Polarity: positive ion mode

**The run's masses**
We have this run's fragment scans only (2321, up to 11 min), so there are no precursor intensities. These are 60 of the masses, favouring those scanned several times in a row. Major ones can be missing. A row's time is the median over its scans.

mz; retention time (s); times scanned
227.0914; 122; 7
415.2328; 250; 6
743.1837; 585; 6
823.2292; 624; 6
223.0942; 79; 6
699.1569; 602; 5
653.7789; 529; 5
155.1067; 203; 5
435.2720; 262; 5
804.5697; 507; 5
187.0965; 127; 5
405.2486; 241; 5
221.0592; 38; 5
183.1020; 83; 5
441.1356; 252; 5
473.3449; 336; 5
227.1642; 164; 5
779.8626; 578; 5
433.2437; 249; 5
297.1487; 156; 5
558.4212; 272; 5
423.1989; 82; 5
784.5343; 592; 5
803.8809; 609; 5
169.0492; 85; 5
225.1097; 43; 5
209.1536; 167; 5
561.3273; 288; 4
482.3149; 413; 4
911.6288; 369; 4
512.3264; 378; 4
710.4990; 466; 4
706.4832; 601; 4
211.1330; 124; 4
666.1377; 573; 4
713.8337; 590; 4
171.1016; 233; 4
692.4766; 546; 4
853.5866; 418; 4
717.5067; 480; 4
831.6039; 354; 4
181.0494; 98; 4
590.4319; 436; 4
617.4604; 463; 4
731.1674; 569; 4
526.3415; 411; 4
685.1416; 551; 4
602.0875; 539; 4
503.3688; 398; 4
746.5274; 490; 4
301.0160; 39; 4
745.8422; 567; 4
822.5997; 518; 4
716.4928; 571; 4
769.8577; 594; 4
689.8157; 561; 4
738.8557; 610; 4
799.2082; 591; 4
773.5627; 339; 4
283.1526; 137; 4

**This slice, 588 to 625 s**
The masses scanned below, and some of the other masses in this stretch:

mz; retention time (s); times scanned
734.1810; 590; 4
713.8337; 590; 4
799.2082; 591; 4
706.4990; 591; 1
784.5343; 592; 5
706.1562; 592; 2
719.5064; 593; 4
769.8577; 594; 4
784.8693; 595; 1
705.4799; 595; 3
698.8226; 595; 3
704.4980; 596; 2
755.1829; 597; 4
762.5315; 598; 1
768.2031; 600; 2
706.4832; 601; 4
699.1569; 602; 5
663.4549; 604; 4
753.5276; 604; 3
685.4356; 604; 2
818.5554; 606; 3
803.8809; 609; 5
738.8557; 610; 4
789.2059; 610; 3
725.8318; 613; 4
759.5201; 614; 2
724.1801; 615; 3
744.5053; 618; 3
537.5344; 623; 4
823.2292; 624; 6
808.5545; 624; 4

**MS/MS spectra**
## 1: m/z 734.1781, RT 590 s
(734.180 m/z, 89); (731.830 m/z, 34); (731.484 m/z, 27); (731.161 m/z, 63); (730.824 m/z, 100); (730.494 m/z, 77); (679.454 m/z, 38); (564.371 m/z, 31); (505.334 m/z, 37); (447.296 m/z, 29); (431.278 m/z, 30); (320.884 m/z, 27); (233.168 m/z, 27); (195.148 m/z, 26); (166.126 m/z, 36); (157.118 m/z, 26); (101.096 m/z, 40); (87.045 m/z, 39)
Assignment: Fragments with one fitting formula: 101.096 C6H13O+. Formula: undetermined. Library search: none.

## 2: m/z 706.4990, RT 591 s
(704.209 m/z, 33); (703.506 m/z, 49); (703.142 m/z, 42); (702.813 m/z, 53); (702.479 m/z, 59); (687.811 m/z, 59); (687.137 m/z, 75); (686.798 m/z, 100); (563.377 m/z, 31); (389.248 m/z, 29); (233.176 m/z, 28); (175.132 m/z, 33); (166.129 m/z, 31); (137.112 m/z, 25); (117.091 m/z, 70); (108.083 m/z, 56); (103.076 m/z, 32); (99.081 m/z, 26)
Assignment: Fragments with one fitting formula: 117.091 C6H13O2+, 99.081 C6H11O+. Formula: undetermined. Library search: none.

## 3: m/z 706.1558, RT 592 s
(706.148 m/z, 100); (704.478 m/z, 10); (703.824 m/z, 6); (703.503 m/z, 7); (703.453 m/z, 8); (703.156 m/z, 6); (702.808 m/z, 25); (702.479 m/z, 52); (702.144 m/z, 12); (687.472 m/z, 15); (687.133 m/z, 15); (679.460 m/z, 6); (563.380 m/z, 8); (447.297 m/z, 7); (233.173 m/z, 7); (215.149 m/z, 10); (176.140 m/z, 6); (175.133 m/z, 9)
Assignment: Formula: undetermined. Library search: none.

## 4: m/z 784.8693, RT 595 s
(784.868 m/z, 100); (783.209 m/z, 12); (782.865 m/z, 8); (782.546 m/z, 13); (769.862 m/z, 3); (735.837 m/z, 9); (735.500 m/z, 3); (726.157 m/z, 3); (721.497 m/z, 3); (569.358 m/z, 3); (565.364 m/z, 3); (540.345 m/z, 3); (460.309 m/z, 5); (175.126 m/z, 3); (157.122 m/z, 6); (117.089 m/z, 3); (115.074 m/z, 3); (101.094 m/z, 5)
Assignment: Fragments with one fitting formula: 157.122 C9H17O2+. Formula: undetermined. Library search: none.

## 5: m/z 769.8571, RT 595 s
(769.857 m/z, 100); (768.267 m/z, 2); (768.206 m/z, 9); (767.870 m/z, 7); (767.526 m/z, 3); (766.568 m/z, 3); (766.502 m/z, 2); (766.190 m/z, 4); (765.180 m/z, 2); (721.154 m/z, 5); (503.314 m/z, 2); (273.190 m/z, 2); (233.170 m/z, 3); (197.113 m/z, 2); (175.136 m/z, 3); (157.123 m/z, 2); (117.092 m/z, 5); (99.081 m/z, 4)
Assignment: Fragments with one fitting formula: 157.123 C9H17O2+, 99.081 C6H11O+. Formula: undetermined. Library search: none.

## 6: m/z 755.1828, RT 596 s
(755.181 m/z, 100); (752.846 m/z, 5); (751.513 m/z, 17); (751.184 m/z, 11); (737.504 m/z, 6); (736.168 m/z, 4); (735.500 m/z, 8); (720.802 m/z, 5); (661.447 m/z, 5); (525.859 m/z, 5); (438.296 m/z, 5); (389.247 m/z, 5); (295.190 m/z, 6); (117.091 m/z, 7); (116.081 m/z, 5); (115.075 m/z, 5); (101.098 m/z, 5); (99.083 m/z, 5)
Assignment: Fragments with one fitting formula: 117.091 C6H13O2+, 116.081 C4H10N3O+, 115.075 C6H11O2+. Formula: undetermined. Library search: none.

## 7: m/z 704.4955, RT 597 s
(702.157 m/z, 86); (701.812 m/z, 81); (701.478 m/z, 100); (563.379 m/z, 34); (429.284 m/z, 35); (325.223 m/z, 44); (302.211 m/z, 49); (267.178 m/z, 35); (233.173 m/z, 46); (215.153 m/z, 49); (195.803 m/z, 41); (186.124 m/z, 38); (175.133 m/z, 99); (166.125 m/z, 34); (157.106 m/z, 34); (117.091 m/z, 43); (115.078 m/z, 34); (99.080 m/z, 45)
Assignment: Fragments with one fitting formula: 117.091 C6H13O2+, 99.080 C6H11O+. Formula: undetermined. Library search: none.

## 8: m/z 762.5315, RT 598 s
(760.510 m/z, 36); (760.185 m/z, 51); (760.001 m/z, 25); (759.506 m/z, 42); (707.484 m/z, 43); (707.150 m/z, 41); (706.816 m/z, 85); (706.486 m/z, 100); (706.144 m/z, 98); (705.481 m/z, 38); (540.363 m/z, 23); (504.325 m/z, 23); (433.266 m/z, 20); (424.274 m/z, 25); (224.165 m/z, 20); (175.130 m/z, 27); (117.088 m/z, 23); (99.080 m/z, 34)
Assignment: Ion formula probably C40H77NO10P+. A better scan would help confirm this.

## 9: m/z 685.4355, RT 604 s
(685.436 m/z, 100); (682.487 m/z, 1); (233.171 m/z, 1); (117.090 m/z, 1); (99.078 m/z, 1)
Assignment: Ion formula C42H63NaO4P+; adduct and structure open. Another ion of the same compound would help confirm this.

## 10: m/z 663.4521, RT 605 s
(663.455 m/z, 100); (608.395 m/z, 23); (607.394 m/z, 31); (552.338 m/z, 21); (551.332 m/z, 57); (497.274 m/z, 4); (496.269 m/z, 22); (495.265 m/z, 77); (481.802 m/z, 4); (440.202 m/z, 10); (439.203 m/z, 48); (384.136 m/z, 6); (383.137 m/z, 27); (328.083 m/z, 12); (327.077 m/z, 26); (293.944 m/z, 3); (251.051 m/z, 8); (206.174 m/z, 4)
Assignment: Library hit: Tris(2,4-di-tert-butylphenyl)phosphate; C42H63O4P; [M+H]+; CC(C)(C)c1ccc(OP(=O)(Oc2ccc(C(C)(C)C)cc2C(C)(C)C)Oc2ccc(C(C)(C)C)cc2C(C)(C)C)c(C(C)(C)C)c1. Regioisomers cannot be ruled out by MS2.
Peak formulas, by exact mass:
- 327.077 C18H16O4P+
- 439.203 C26H32O4P+
- 495.265 C30H40O4P+ loss of C12H24
- 663.455 C42H64O4P+ (precursor)

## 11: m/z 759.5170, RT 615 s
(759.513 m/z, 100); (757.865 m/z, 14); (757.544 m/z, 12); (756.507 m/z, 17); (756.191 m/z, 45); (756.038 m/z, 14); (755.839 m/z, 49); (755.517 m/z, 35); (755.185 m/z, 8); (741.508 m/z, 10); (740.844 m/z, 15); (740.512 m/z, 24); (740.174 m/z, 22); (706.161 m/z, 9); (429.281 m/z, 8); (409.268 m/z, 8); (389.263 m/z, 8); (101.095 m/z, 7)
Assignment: Precursor loses H2O to 741.508. Formula: undetermined. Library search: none.

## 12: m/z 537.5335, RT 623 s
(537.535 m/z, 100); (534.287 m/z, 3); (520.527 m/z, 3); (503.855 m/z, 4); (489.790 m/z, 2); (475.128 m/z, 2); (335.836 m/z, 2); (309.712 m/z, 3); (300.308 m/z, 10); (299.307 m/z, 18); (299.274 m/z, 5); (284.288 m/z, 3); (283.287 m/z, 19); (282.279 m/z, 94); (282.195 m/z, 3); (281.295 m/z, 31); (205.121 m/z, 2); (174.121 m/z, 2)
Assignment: Tentatively N-[2-(hexadecanoylamino)ethyl]hexadecanamide, CCCCCCCCCCCCCCCC(=O)NCCNC(=O)CCCCCCCCCCCCCCC or a related isomer (C34H68N2O2, [M+H]+). A better scan would help confirm this. Estimated probability 0.70.
Peak formulas, by exact mass:
- 281.295 C18H37N2+
- 282.279 C18H36NO+
- 299.307 C18H39N2O+
- 537.535 C34H69N2O2+ (precursor)

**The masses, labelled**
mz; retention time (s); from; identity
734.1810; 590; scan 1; unknown
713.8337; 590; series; probably an ethoxylated polymer, in a series with steps of C2H4O
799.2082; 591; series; probably an ethoxylated polymer, in a series with steps of C2H4O
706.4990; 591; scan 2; unknown
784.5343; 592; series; probably an ethoxylated polymer, in a series with steps of C2H4O
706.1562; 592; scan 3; unknown
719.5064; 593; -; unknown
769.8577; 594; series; probably an ethoxylated polymer, in a series with steps of C2H4O
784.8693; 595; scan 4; unknown
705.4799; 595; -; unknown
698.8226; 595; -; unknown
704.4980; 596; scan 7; unknown
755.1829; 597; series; probably an ethoxylated polymer, in a series with steps of C2H4O
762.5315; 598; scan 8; tentatively C40H77NO10P+
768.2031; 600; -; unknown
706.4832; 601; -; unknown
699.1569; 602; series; probably an ethoxylated polymer, in a series with steps of C2H4O
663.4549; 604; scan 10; putatively Tris(2,4-di-tert-butylphenyl)phosphate, C42H63O4P [M+H]+, usually a lab contaminant
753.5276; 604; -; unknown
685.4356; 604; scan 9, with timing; probably [M+Na]+ of the molecule that gives 663.4549 (putatively Tris(2,4-di-tert-butylphenyl)phosphate), usually a lab contaminant
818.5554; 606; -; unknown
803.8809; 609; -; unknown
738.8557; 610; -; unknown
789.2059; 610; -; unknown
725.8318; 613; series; probably an ethoxylated polymer, in a series with steps of C2H4O
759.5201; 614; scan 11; unknown
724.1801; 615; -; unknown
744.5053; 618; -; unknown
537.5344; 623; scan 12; tentatively N-[2-(hexadecanoylamino)ethyl]hexadecanamide or an isomer, C34H68N2O2 [M+H]+, usually a lab contaminant
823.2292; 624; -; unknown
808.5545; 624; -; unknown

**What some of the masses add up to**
- At 604 s, 2 masses probably come from one molecule, putatively Tris(2,4-di-tert-butylphenyl)phosphate (C42H63O4P), usually a lab contaminant: 663.4549 [M+H]+ and 685.4356 [M+Na]+.